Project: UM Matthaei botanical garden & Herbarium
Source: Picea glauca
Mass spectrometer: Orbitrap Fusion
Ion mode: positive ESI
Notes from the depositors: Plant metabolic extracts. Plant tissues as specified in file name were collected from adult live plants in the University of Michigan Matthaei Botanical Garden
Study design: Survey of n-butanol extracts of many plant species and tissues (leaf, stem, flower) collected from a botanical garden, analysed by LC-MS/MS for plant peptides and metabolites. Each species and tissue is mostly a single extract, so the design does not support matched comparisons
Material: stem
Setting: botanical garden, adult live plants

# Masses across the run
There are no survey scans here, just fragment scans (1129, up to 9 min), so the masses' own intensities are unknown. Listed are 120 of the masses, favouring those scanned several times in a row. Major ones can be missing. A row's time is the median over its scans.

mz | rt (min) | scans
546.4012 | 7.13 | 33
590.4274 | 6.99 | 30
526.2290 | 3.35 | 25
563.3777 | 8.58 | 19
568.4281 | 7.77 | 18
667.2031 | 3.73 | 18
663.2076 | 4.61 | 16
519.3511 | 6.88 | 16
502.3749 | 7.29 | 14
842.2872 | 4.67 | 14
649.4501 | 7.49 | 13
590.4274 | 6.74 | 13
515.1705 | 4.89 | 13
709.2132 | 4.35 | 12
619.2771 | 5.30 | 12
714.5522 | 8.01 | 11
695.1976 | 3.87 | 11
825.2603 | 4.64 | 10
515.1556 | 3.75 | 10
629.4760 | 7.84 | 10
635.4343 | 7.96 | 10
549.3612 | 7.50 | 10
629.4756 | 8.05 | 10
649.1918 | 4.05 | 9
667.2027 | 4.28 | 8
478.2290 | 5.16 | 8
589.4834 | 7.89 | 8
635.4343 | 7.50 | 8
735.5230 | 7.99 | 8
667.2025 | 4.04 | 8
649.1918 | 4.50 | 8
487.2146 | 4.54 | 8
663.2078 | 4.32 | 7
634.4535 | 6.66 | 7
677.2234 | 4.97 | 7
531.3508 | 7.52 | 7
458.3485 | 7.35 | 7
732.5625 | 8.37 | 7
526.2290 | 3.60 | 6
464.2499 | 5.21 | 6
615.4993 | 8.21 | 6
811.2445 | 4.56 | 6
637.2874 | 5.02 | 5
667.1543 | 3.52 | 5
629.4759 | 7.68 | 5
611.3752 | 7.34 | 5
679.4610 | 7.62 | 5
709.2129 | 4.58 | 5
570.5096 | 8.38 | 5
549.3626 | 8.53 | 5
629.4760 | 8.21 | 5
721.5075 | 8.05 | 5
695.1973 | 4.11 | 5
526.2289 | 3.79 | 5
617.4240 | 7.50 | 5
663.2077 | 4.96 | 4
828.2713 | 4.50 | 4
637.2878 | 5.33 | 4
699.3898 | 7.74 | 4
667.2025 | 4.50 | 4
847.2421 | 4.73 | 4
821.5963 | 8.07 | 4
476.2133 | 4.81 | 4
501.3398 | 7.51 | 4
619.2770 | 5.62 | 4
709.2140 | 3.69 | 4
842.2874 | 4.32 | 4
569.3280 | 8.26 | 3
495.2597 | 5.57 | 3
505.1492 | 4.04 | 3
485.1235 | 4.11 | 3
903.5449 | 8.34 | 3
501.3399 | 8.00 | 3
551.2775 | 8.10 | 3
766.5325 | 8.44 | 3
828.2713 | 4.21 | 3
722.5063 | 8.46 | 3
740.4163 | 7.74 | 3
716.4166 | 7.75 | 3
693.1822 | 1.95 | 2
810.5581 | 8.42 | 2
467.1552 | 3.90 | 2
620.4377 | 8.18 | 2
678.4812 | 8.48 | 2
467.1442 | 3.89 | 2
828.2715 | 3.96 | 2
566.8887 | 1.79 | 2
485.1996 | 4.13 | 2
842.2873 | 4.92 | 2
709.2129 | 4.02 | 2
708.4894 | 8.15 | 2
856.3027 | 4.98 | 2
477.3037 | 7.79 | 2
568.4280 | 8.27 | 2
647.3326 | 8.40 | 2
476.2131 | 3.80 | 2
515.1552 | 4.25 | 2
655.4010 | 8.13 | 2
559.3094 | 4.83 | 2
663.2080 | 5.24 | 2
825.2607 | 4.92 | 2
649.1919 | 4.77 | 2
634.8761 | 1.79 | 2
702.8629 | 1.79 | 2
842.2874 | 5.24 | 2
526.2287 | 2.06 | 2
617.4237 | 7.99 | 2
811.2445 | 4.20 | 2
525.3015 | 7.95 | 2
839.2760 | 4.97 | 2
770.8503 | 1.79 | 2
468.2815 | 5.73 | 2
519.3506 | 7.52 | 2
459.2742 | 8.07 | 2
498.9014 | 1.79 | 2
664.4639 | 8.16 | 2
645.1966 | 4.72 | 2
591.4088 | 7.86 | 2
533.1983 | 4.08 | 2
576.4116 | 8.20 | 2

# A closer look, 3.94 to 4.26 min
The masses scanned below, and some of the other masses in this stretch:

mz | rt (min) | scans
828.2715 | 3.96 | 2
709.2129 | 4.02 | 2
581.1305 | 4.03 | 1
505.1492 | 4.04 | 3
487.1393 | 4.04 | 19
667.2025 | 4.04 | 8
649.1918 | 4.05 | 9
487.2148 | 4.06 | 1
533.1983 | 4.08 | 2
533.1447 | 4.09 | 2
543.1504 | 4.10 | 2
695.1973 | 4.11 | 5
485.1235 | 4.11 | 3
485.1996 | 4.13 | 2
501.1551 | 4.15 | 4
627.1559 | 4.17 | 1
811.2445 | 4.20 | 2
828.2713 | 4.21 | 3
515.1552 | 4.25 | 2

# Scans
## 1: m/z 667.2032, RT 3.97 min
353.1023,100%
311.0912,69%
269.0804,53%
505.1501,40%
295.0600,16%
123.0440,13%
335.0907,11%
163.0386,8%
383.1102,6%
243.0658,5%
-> Tentative composition C34H35O14+. Estimated probability 0.83.
Peaks:
123.0440 C7H7O2+
163.0386 C9H7O3+
243.0658 C14H11O4+
269.0804 C16H13O4+
295.0600 C17H11O5+
311.0912 C18H15O5+
335.0907 C20H15O5+
353.1023 C20H17O6+
505.1501 C28H25O9+ (loss of C6H10O5)

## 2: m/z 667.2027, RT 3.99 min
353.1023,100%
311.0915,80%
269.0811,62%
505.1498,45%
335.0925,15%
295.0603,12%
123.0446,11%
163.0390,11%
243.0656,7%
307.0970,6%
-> Tentative composition C34H35O14+. Estimated probability 0.83.
Peaks:
123.0446 C7H7O2+
163.0390 C9H7O3+
243.0656 C14H11O4+
269.0811 C16H13O4+
295.0603 C17H11O5+
307.0970 C19H15O4+
311.0915 C18H15O5+
335.0925 C20H15O5+
353.1023 C20H17O6+
505.1498 C28H25O9+ (loss of C6H10O5)

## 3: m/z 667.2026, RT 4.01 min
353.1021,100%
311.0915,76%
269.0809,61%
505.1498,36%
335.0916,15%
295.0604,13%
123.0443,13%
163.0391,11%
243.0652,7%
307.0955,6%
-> Tentative composition C34H35O14+. Estimated probability 0.83.
Peaks:
123.0443 C7H7O2+
163.0391 C9H7O3+
243.0652 C14H11O4+
269.0809 C16H13O4+
295.0604 C17H11O5+
307.0955 C19H15O4+
311.0915 C18H15O5+
335.0916 C20H15O5+
353.1021 C20H17O6+
505.1498 C28H25O9+ (loss of C6H10O5)

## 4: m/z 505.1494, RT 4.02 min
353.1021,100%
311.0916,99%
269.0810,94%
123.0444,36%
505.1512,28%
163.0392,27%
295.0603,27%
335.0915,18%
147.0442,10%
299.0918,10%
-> Ion C28H25O9+, likely [M+H]+ of C28H24O9; structure open. Estimated probability 0.87.
Peaks:
123.0444 C7H7O2+
147.0442 C9H7O2+
163.0392 C9H7O3+
269.0810 C16H13O4+
295.0603 C17H11O5+
299.0918 C17H15O5+
311.0916 C18H15O5+ (loss of C10H10O4)
335.0915 C20H15O5+ (loss of C8H10O4)
353.1021 C20H17O6+ (loss of C8H8O3)
505.1512 precursor

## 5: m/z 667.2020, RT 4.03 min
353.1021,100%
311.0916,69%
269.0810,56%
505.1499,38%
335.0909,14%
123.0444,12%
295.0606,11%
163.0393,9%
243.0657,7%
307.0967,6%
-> Tentative composition C34H35O14+. Estimated probability 0.83.
Peaks:
123.0444 C7H7O2+
163.0393 C9H7O3+
243.0657 C14H11O4+
269.0810 C16H13O4+
295.0606 C17H11O5+
307.0967 C19H15O4+
311.0916 C18H15O5+
335.0909 C20H15O5+
353.1021 C20H17O6+
505.1499 C28H25O9+ (loss of C6H10O5)

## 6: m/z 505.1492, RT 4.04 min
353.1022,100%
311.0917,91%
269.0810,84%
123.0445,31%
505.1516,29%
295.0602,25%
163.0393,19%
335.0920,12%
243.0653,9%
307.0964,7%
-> Ion C28H25O9+, likely [M+H]+ of C28H24O9; structure open. Estimated probability 0.88.
Peaks:
123.0445 C7H7O2+
163.0393 C9H7O3+
243.0653 C14H11O4+
269.0810 C16H13O4+
295.0602 C17H11O5+
307.0964 C19H15O4+ (loss of C9H10O5)
311.0917 C18H15O5+ (loss of C10H10O4)
335.0920 C20H15O5+ (loss of C8H10O4)
353.1022 C20H17O6+ (loss of C8H8O3)
505.1516 precursor

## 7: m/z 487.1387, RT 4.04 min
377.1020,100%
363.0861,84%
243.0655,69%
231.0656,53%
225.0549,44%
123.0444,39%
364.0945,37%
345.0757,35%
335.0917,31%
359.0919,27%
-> Ion C28H23O8+, likely [M+H]+ of C28H22O8; structure open. Estimated probability 0.98.
Peaks:
123.0444 C7H7O2+
225.0549 C14H9O3+
231.0656 C13H11O4+
243.0655 C14H11O4+
335.0917 C20H15O5+ (loss of C8H8O3)
345.0757 C21H13O5+ (loss of C7H10O3)
359.0919 C22H15O5+ (loss of C6H8O3)
363.0861 C21H15O6+ (loss of C7H8O2)
364.0945 C21H16O6+•
377.1020 C22H17O6+ (loss of C6H6O2)

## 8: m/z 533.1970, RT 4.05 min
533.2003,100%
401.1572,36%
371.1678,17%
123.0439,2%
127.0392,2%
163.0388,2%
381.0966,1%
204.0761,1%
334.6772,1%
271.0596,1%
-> Ion C25H34NaO11+, likely [M+Na]+ of C25H34O11; structure open. This scan alone may not settle the call. Estimated probability 0.82.
Peaks:
123.0439 C7H7O2+
127.0392 C6H7O3+
163.0388 C9H7O3+
371.1678 C16H28NaO8+ (loss of C9H6O3)
401.1572 C20H26NaO7+ (loss of C5H8O4)
533.2003 precursor

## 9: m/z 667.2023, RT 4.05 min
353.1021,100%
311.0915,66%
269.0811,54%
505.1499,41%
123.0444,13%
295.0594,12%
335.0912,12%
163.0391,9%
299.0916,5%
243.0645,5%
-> Tentative composition C34H35O14+. Estimated probability 0.83.
Peaks:
123.0444 C7H7O2+
163.0391 C9H7O3+
243.0645 C14H11O4+
269.0811 C16H13O4+
295.0594 C17H11O5+
299.0916 C17H15O5+
311.0915 C18H15O5+
335.0912 C20H15O5+
353.1021 C20H17O6+
505.1499 C28H25O9+ (loss of C6H10O5)

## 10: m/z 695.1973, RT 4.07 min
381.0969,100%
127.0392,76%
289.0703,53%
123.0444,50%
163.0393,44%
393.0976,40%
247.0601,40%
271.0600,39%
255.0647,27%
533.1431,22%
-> Ion C35H35O15+, likely [M+H]+ of C35H34O15; structure open. Estimated probability 0.94.
Peaks:
123.0444 C7H7O2+
127.0392 C6H7O3+
163.0393 C9H7O3+
247.0601 C13H11O5+
255.0647 C15H11O4+
271.0600 C15H11O5+
289.0703 C15H13O6+
381.0969 C21H17O7+
393.0976 C22H17O7+
533.1431 C29H25O10+ (loss of C6H10O5)

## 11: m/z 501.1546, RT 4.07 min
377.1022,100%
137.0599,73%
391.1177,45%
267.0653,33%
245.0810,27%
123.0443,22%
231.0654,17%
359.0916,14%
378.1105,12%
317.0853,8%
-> Ion C29H25O8+, likely [M+H]+ of C29H24O8; structure open. Estimated probability 0.98.
Peaks:
123.0443 C7H7O2+
137.0599 C8H9O2+
231.0654 C13H11O4+
245.0810 C14H13O4+
267.0653 C16H11O4+
359.0916 C22H15O5+ (loss of C7H10O3)
377.1022 C22H17O6+ (loss of C7H8O2)
378.1105 C22H18O6+•
391.1177 C23H19O6+ (loss of C6H6O2)

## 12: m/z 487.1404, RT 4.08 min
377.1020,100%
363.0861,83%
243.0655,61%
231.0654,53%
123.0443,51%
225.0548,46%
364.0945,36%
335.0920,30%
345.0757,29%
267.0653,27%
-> Ion C28H23O8+, likely [M+H]+ of C28H22O8; structure open. Estimated probability 0.99.
Peaks:
123.0443 C7H7O2+
225.0548 C14H9O3+
231.0654 C13H11O4+
243.0655 C14H11O4+
267.0653 C16H11O4+
335.0920 C20H15O5+ (loss of C8H8O3)
345.0757 C21H13O5+ (loss of C7H10O3)
363.0861 C21H15O6+ (loss of C7H8O2)
364.0945 C21H16O6+•
377.1020 C22H17O6+ (loss of C6H6O2)

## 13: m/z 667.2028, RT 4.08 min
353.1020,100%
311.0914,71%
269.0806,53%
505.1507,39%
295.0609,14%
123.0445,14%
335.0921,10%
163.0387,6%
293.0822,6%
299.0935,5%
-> Tentative composition C34H35O14+. Estimated probability 0.83.
Peaks:
123.0445 C7H7O2+
163.0387 C9H7O3+
269.0806 C16H13O4+
293.0822 C18H13O4+
295.0609 C17H11O5+
311.0914 C18H15O5+
335.0921 C20H15O5+
353.1020 C20H17O6+
505.1507 C28H25O9+ (loss of C6H10O5)

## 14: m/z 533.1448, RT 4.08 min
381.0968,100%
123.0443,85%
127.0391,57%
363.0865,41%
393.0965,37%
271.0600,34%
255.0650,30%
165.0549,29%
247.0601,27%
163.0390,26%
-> Ion C29H25O10+, likely [M+H]+ of C29H24O10; structure open. Estimated probability 0.97.
Peaks:
123.0443 C7H7O2+
127.0391 C6H7O3+
163.0390 C9H7O3+
165.0549 C9H9O3+
247.0601 C13H11O5+
255.0650 C15H11O4+
271.0600 C15H11O5+
363.0865 C21H15O6+ (loss of C8H10O4)
381.0968 C21H17O7+ (loss of C8H8O3)
393.0965 C22H17O7+ (loss of C7H8O3)

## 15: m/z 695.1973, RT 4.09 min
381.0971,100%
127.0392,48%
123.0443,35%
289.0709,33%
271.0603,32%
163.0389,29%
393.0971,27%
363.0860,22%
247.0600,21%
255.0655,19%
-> Ion C35H35O15+, likely [M+H]+ of C35H34O15; structure open. Estimated probability 0.95.
Peaks:
123.0443 C7H7O2+
127.0392 C6H7O3+
163.0389 C9H7O3+
247.0600 C13H11O5+
255.0655 C15H11O4+
271.0603 C15H11O5+
289.0709 C15H13O6+
363.0860 C21H15O6+
381.0971 C21H17O7+
393.0971 C22H17O7+

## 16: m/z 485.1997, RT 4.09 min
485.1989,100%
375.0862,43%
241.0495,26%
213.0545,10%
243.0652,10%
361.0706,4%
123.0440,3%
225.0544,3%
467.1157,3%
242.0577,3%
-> Composition C21H34NaO11+; not identified further. This scan alone may not settle the call.

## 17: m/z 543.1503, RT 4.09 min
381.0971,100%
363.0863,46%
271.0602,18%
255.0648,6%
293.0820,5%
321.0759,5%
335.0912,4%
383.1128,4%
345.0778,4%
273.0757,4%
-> Composition C27H27O12+; not identified further. Estimated probability 0.96.
Peaks:
255.0648 C15H11O4+
271.0602 C15H11O5+
293.0820 C18H13O4+
321.0759 C19H13O5+
335.0912 C20H15O5+
345.0778 C21H13O5+ (loss of C6H14O7)
363.0863 C21H15O6+ (loss of C6H12O6)
381.0971 C21H17O7+ (loss of C6H10O5)
383.1128 C21H19O7+ (loss of C6H8O5)

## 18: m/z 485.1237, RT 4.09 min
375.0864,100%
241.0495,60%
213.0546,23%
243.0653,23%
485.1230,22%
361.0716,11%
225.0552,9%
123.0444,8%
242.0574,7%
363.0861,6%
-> Ion C28H21O8+, likely [M+H]+ of C28H20O8; structure open. Estimated probability 0.98.
Peaks:
123.0444 C7H7O2+
213.0546 C13H9O3+
225.0552 C14H9O3+
241.0495 C14H9O4+
243.0653 C14H11O4+
361.0716 C21H13O6+ (loss of C7H8O2)
363.0861 C21H15O6+ (loss of C7H6O2)
375.0864 C22H15O6+ (loss of C6H6O2)
485.1230 precursor
Possible structures for C28H20O8 [M+H]+ (probability):
0.10 Oc1cc(O)cc(C2c3c(cc(O)c4c3ccc3cc(O)c(O)cc34)OC2c2ccc(O)c(O)c2)c1
0.90 something else

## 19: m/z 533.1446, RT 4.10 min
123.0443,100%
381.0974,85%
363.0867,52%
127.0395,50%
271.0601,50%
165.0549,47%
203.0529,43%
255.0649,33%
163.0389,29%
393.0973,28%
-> Ion C29H25O10+, likely [M+H]+ of C29H24O10; structure open. Estimated probability 0.97.
Peaks:
123.0443 C7H7O2+
127.0395 C6H7O3+
163.0389 C9H7O3+
165.0549 C9H9O3+
255.0649 C15H11O4+
271.0601 C15H11O5+
363.0867 C21H15O6+ (loss of C8H10O4)
381.0974 C21H17O7+ (loss of C8H8O3)
393.0973 C22H17O7+ (loss of C7H8O3)

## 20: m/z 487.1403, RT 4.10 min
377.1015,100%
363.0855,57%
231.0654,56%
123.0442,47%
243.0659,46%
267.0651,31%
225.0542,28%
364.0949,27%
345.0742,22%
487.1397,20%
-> Ion C28H23O8+, likely [M+H]+ of C28H22O8; structure open. Estimated probability 0.99.
Peaks:
123.0442 C7H7O2+
225.0542 C14H9O3+
231.0654 C13H11O4+
243.0659 C14H11O4+
267.0651 C16H11O4+
363.0855 C21H15O6+ (loss of C7H8O2)
364.0949 C21H16O6+•
377.1015 C22H17O6+ (loss of C6H6O2)
487.1397 precursor

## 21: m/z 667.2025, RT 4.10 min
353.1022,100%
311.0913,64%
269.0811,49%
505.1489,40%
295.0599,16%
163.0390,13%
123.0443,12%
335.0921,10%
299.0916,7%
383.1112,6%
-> Tentative composition C34H35O14+. Estimated probability 0.83.
Peaks:
123.0443 C7H7O2+
163.0390 C9H7O3+
269.0811 C16H13O4+
295.0599 C17H11O5+
299.0916 C17H15O5+
311.0913 C18H15O5+
335.0921 C20H15O5+
353.1022 C20H17O6+
383.1112 C21H19O7+
505.1489 C28H25O9+ (loss of C6H10O5)

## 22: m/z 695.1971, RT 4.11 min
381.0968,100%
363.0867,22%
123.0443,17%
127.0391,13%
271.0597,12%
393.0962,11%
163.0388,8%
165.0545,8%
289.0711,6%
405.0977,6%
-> Ion C35H35O15+, likely [M+H]+ of C35H34O15; structure open. Estimated probability 0.97.
Peaks:
123.0443 C7H7O2+
127.0391 C6H7O3+
163.0388 C9H7O3+
165.0545 C9H9O3+
271.0597 C15H11O5+
289.0711 C15H13O6+
363.0867 C21H15O6+
381.0968 C21H17O7+
393.0962 C22H17O7+
405.0977 C23H17O7+

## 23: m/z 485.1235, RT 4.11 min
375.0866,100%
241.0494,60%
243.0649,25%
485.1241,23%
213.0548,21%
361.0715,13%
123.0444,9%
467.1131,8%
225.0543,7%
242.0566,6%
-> Ion C28H21O8+, likely [M+H]+ of C28H20O8; structure open. Estimated probability 0.98.
Peaks:
123.0444 C7H7O2+
213.0548 C13H9O3+
225.0543 C14H9O3+
241.0494 C14H9O4+
243.0649 C14H11O4+
361.0715 C21H13O6+ (loss of C7H8O2)
375.0866 C22H15O6+ (loss of C6H6O2)
467.1131 C28H19O7+ (loss of H2O)
485.1241 precursor
Possible structures for C28H20O8 [M+H]+ (probability):
0.10 Oc1cc(O)cc(C2c3c(cc(O)c4c3ccc3cc(O)c(O)cc34)OC2c2ccc(O)c(O)c2)c1
0.90 something else

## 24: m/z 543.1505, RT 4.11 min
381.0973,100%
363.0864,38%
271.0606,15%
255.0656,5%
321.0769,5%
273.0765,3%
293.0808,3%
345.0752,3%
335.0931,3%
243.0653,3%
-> Composition C27H27O12+; not identified further. Estimated probability 0.96.
Peaks:
255.0656 C15H11O4+
271.0606 C15H11O5+
321.0769 C19H13O5+
363.0864 C21H15O6+ (loss of C6H12O6)
381.0973 C21H17O7+ (loss of C6H10O5)

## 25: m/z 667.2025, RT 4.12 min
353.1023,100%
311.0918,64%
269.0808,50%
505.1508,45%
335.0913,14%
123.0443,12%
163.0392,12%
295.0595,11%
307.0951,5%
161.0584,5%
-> Tentative composition C34H35O14+. Estimated probability 0.83.
Peaks:
123.0443 C7H7O2+
163.0392 C9H7O3+
269.0808 C16H13O4+
295.0595 C17H11O5+
311.0918 C18H15O5+
335.0913 C20H15O5+
353.1023 C20H17O6+
505.1508 C28H25O9+ (loss of C6H10O5)

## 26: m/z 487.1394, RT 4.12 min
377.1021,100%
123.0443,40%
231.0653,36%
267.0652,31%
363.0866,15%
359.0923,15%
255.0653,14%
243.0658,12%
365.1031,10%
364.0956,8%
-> Ion C28H23O8+, likely [M+H]+ of C28H22O8; structure open. Estimated probability 1.00.
Peaks:
123.0443 C7H7O2+
231.0653 C13H11O4+
243.0658 C14H11O4+
255.0653 C15H11O4+
267.0652 C16H11O4+
359.0923 C22H15O5+ (loss of C6H8O3)
363.0866 C21H15O6+ (loss of C7H8O2)
365.1031 C21H17O6+ (loss of C7H6O2)
377.1021 C22H17O6+ (loss of C6H6O2)

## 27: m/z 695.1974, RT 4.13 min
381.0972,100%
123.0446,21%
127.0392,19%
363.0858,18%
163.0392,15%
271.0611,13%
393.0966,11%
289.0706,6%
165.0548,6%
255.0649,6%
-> Ion C35H35O15+, likely [M+H]+ of C35H34O15; structure open. Estimated probability 0.97.
Peaks:
123.0446 C7H7O2+
127.0392 C6H7O3+
163.0392 C9H7O3+
165.0548 C9H9O3+
255.0649 C15H11O4+
271.0611 C15H11O5+
289.0706 C15H13O6+
363.0858 C21H15O6+
381.0972 C21H17O7+
393.0966 C22H17O7+

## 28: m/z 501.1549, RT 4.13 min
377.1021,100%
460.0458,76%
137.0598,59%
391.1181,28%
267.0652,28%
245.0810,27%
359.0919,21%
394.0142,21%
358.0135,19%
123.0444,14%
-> Ion C29H25O8+, likely [M+H]+ of C29H24O8; structure open. Estimated probability 0.95.
Peaks:
123.0444 C7H7O2+
137.0598 C8H9O2+
245.0810 C14H13O4+
267.0652 C16H11O4+
359.0919 C22H15O5+ (loss of C7H10O3)
377.1021 C22H17O6+ (loss of C7H8O2)
391.1181 C23H19O6+ (loss of C6H6O2)

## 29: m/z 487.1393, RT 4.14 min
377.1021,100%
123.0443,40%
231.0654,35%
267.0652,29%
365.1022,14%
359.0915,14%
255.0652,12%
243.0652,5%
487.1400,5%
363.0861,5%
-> Composition C28H23O8+; not identified further. Estimated probability 1.00.
Peaks:
123.0443 C7H7O2+
231.0654 C13H11O4+
243.0652 C14H11O4+
255.0652 C15H11O4+
267.0652 C16H11O4+
359.0915 C22H15O5+ (loss of C6H8O3)
363.0861 C21H15O6+ (loss of C7H8O2)
365.1022 C21H17O6+ (loss of C7H6O2)
377.1021 C22H17O6+ (loss of C6H6O2)
487.1400 precursor

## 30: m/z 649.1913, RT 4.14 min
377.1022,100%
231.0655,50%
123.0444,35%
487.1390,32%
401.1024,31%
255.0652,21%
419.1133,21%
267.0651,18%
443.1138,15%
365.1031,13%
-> Ion C34H33O13+, likely [M+H]+ of C34H32O13; structure open. Estimated probability 0.93.
Peaks:
123.0444 C7H7O2+
231.0655 C13H11O4+
255.0652 C15H11O4+
267.0651 C16H11O4+
365.1031 C21H17O6+
377.1022 C22H17O6+
401.1024 C24H17O6+
419.1133 C24H19O7+
443.1138 C26H19O7+
487.1390 C28H23O8+ (loss of C6H10O5)

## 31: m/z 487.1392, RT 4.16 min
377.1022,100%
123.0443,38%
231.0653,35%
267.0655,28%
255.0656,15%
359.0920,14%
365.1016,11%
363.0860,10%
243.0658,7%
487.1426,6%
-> Composition C28H23O8+; not identified further. Estimated probability 1.00.
Peaks:
123.0443 C7H7O2+
231.0653 C13H11O4+
243.0658 C14H11O4+
255.0656 C15H11O4+
267.0655 C16H11O4+
359.0920 C22H15O5+ (loss of C6H8O3)
363.0860 C21H15O6+ (loss of C7H8O2)
365.1016 C21H17O6+ (loss of C7H6O2)
377.1022 C22H17O6+ (loss of C6H6O2)
487.1426 precursor

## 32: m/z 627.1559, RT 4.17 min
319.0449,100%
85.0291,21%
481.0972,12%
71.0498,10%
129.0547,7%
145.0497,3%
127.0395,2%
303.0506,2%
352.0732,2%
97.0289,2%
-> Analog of kaempferol-3-O-rutinoside (CC1OC(OCC2OC(Oc3c(-c4ccc(O)cc4)oc4cc(O)cc(O)c4c3=O)C(O)C(O)C2O)C(O)C(O)C1O); mass difference +31.9898, +O2. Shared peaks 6, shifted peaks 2. So [M+H]+ of C27H30O17. Reads as two more oxygens.
Peaks:
71.0498 C4H7O+
85.0291 C4H5O2+
97.0289 C5H5O2+
129.0547 C6H9O3+
145.0497 C6H9O4+
319.0449 C15H11O8+
481.0972 C21H21O13+ (loss of C6H10O4)

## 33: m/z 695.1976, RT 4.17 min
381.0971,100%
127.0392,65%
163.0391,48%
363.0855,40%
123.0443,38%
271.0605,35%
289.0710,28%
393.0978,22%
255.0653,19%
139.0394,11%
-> Ion C35H35O15+, likely [M+H]+ of C35H34O15; structure open. Estimated probability 0.96.
Peaks:
123.0443 C7H7O2+
127.0392 C6H7O3+
139.0394 C7H7O3+
163.0391 C9H7O3+
255.0653 C15H11O4+
271.0605 C15H11O5+
289.0710 C15H13O6+
363.0855 C21H15O6+
381.0971 C21H17O7+
393.0978 C22H17O7+

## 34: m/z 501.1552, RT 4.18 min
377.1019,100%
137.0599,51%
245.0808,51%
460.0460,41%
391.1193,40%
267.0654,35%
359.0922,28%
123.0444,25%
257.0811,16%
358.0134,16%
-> Ion C29H25O8+, likely [M+H]+ of C29H24O8; structure open. Estimated probability 0.97.
Peaks:
123.0444 C7H7O2+
137.0599 C8H9O2+
245.0808 C14H13O4+
257.0811 C15H13O4+
267.0654 C16H11O4+
359.0922 C22H15O5+ (loss of C7H10O3)
377.1019 C22H17O6+ (loss of C7H8O2)
391.1193 C23H19O6+ (loss of C6H6O2)

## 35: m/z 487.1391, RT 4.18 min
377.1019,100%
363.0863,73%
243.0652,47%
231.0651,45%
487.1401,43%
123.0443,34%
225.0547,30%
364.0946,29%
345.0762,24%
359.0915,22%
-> Ion C28H23O8+, likely [M+H]+ of C28H22O8; structure open. Estimated probability 0.99.
Peaks:
123.0443 C7H7O2+
225.0547 C14H9O3+
231.0651 C13H11O4+
243.0652 C14H11O4+
345.0762 C21H13O5+ (loss of C7H10O3)
359.0915 C22H15O5+ (loss of C6H8O3)
363.0863 C21H15O6+ (loss of C7H8O2)
364.0946 C21H16O6+•
377.1019 C22H17O6+ (loss of C6H6O2)
487.1401 precursor

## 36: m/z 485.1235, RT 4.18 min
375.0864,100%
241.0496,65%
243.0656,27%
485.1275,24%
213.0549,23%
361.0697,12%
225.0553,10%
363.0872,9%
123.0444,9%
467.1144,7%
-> Ion C28H21O8+, likely [M+H]+ of C28H20O8; structure open. Estimated probability 0.98.
Peaks:
123.0444 C7H7O2+
213.0549 C13H9O3+
225.0553 C14H9O3+
241.0496 C14H9O4+
243.0656 C14H11O4+
361.0697 C21H13O6+ (loss of C7H8O2)
363.0872 C21H15O6+ (loss of C7H6O2)
375.0864 C22H15O6+ (loss of C6H6O2)
467.1144 C28H19O7+ (loss of H2O)
485.1275 precursor
Possible structures for C28H20O8 [M+H]+ (probability):
0.10 Oc1cc(O)cc(C2c3c(cc(O)c4c3ccc3cc(O)c(O)cc34)OC2c2ccc(O)c(O)c2)c1
0.90 something else

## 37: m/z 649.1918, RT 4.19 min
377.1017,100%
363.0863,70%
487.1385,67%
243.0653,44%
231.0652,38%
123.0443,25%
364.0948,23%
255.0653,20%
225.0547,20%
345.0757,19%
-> Ion C34H33O13+, likely [M+H]+ of C34H32O13; structure open. Estimated probability 0.99.
Peaks:
123.0443 C7H7O2+
225.0547 C14H9O3+
231.0652 C13H11O4+
243.0653 C14H11O4+
255.0653 C15H11O4+
345.0757 C21H13O5+
363.0863 C21H15O6+
364.0948 C21H16O6+•
377.1017 C22H17O6+
487.1385 C28H23O8+ (loss of C6H10O5)

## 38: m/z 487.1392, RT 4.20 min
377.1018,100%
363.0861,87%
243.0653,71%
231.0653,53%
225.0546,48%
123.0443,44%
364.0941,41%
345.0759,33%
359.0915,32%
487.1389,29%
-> Ion C28H23O8+, likely [M+H]+ of C28H22O8; structure open. Estimated probability 0.98.
Peaks:
123.0443 C7H7O2+
225.0546 C14H9O3+
231.0653 C13H11O4+
243.0653 C14H11O4+
345.0759 C21H13O5+ (loss of C7H10O3)
359.0915 C22H15O5+ (loss of C6H8O3)
363.0861 C21H15O6+ (loss of C7H8O2)
364.0941 C21H16O6+•
377.1018 C22H17O6+ (loss of C6H6O2)
487.1389 precursor

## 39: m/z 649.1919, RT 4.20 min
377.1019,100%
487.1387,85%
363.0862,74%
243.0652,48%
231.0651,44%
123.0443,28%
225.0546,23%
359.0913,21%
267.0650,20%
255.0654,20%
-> Ion C34H33O13+, likely [M+H]+ of C34H32O13; structure open. Estimated probability 0.99.
Peaks:
123.0443 C7H7O2+
225.0546 C14H9O3+
231.0651 C13H11O4+
243.0652 C14H11O4+
255.0654 C15H11O4+
267.0650 C16H11O4+
359.0913 C22H15O5+
363.0862 C21H15O6+
377.1019 C22H17O6+
487.1387 C28H23O8+ (loss of C6H10O5)

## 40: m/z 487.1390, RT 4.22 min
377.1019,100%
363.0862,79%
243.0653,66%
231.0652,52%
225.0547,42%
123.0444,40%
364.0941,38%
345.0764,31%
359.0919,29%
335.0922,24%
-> Ion C28H23O8+, likely [M+H]+ of C28H22O8; structure open. Estimated probability 0.98.
Peaks:
123.0444 C7H7O2+
225.0547 C14H9O3+
231.0652 C13H11O4+
243.0653 C14H11O4+
335.0922 C20H15O5+ (loss of C8H8O3)
345.0764 C21H13O5+ (loss of C7H10O3)
359.0919 C22H15O5+ (loss of C6H8O3)
363.0862 C21H15O6+ (loss of C7H8O2)
364.0941 C21H16O6+•
377.1019 C22H17O6+ (loss of C6H6O2)

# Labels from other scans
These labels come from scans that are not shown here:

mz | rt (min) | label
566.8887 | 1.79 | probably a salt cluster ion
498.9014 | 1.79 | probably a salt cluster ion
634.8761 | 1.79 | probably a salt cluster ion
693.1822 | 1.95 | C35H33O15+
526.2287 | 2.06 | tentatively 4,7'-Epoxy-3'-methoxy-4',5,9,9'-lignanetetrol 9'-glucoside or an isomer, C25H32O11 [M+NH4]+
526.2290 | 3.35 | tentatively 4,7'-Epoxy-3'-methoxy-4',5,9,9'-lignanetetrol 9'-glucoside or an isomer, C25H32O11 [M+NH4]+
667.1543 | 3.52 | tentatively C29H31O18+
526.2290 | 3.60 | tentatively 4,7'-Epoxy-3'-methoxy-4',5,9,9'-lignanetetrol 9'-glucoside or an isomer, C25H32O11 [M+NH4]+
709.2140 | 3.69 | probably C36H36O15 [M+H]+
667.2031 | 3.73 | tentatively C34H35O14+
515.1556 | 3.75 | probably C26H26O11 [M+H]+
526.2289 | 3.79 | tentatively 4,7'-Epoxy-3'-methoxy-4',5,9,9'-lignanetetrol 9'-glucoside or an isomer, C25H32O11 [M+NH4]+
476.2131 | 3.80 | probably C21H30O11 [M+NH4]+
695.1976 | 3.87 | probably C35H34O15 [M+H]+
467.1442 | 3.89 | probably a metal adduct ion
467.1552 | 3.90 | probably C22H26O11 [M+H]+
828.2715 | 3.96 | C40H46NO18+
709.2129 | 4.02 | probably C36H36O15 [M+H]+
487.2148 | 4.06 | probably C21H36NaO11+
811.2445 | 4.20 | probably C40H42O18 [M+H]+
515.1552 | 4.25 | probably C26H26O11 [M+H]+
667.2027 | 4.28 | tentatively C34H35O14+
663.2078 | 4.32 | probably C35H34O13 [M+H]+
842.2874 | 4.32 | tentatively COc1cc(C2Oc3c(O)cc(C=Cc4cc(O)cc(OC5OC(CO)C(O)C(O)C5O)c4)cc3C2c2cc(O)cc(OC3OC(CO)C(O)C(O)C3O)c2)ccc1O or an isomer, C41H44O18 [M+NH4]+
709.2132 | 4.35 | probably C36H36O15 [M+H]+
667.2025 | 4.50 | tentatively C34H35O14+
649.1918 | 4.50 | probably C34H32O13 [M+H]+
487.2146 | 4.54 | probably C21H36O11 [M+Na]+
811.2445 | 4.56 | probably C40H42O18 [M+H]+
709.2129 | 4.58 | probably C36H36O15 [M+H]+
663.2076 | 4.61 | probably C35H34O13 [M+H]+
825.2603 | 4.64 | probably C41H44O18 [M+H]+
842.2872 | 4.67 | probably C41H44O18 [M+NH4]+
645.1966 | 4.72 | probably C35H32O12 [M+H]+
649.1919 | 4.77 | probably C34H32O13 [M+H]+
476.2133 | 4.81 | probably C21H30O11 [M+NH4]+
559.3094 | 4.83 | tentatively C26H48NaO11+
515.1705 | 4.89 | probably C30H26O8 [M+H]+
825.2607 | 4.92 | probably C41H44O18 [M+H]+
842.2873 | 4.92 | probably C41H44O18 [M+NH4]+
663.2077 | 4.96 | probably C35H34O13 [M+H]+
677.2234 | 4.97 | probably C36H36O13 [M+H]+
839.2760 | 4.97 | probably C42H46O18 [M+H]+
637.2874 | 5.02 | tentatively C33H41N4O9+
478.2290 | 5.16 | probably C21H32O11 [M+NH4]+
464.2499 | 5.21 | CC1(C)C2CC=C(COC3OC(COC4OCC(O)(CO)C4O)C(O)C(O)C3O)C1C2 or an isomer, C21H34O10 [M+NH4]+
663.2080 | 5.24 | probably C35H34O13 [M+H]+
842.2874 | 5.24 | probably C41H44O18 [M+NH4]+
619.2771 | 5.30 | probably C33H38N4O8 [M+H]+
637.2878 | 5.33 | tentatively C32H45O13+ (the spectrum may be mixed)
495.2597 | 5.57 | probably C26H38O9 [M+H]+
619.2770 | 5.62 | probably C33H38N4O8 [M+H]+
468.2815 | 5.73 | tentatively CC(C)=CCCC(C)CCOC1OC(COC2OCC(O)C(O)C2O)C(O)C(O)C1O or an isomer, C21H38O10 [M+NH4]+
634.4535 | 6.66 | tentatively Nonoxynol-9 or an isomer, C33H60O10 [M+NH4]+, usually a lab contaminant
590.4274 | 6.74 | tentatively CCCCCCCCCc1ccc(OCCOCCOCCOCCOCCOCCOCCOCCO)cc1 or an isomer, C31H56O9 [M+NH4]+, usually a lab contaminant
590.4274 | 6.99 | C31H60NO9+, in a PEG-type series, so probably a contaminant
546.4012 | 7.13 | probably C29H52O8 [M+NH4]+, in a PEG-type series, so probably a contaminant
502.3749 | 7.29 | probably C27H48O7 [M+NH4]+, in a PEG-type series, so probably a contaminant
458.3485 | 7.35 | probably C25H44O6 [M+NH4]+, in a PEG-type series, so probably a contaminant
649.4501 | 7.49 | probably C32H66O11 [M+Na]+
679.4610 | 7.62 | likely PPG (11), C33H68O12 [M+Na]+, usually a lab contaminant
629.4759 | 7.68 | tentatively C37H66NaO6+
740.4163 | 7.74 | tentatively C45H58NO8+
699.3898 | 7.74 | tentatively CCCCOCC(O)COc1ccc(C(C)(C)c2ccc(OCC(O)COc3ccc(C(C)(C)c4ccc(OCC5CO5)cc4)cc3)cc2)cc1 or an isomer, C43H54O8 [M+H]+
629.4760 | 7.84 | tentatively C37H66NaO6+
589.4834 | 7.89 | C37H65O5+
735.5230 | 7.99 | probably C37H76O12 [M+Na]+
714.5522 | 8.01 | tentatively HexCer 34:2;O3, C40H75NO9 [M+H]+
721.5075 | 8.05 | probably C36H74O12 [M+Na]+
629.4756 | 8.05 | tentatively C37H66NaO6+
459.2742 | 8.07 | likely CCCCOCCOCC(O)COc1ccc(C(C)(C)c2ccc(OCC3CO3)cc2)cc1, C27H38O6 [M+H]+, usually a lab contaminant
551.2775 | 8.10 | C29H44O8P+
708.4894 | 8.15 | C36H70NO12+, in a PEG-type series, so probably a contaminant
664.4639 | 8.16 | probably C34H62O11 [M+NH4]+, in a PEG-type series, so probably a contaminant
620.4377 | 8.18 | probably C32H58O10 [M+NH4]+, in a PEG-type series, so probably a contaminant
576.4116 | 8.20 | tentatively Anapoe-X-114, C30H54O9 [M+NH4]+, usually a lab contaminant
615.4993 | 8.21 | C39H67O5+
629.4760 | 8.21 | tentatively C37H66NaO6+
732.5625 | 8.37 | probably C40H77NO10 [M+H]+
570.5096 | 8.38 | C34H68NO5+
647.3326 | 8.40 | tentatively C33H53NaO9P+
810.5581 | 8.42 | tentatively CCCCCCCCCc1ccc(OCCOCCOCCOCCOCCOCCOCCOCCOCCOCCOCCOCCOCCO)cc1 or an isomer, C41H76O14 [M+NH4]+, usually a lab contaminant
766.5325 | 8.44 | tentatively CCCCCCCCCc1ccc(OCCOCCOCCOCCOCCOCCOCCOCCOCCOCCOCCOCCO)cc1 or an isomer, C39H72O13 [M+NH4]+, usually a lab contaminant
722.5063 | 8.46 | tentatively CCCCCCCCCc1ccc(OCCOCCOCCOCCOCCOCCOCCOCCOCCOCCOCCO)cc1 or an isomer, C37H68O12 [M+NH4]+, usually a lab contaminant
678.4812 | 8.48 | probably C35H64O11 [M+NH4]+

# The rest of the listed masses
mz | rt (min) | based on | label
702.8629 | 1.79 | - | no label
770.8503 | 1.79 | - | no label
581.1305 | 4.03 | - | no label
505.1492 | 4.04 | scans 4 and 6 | probably C28H24O9 [M+H]+
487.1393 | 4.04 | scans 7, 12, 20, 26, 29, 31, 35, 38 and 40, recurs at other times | probably C28H22O8 [M+H]+ (perhaps background, or a peak's tail)
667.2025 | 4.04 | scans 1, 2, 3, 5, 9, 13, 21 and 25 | tentatively C34H35O14+
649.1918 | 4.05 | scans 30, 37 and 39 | probably C34H32O13 [M+H]+
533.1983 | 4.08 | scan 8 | probably C25H34O11 [M+Na]+
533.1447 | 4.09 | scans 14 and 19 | probably C29H24O10 [M+H]+
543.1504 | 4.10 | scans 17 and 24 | C27H27O12+
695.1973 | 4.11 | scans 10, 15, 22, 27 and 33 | probably C35H34O15 [M+H]+
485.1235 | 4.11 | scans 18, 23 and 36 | probably C28H20O8 [M+H]+
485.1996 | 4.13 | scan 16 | probably C21H34NaO11+
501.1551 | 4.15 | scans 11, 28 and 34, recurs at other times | probably C29H24O8 [M+H]+ (perhaps background, or a peak's tail)
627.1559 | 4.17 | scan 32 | probably C27H30O17 [M+H]+
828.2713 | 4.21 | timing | probably [M+NH4]+ of the molecule that gives 811.2445 (C40H42O18)
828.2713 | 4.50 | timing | probably [M+NH4]+ of the molecule that gives 811.2445 (C40H42O18)
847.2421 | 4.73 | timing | probably [M+Na]+ of the molecule that gives 842.2872 (C41H44O18)
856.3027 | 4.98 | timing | probably [M+NH4]+ of the molecule that gives 839.2760 (C42H46O18)
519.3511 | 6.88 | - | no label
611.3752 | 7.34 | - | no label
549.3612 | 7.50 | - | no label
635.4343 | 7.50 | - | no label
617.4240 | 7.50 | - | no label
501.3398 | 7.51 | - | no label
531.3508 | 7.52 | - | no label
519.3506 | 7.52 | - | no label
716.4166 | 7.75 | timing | probably [M+NH4]+ of the molecule that gives 699.3898 (C43H54O8)
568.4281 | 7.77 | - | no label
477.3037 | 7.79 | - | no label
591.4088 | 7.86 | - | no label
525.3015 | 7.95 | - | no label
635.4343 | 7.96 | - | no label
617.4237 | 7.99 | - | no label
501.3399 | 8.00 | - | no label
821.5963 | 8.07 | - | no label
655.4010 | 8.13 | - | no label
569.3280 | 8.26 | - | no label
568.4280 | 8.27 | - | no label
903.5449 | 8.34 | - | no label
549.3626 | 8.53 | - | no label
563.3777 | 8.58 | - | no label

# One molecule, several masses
- At 4.20 min, 2 masses probably come from one molecule, C40H42O18: 811.2445 [M+H]+ and 828.2713 [M+NH4]+.
- At 4.56 min, 2 masses probably come from one molecule, C40H42O18: 811.2445 [M+H]+ and 828.2713 [M+NH4]+.
- At 4.67 min, 2 masses probably come from one molecule, C41H44O18: 842.2872 [M+NH4]+ and 847.2421 [M+Na]+.
- At 4.97 min, 2 masses probably come from one molecule, C42H46O18: 839.2760 [M+H]+ and 856.3027 [M+NH4]+.
- At 7.74 min, 2 masses probably come from one molecule, tentatively CCCCOCC(O)COc1ccc(C(C)(C)c2ccc(OCC(O)COc3ccc(C(C)(C)c4ccc(OCC5CO5)cc4)cc3)cc2)cc1 or an isomer (C43H54O8): 699.3898 [M+H]+ and 716.4166 [M+NH4]+.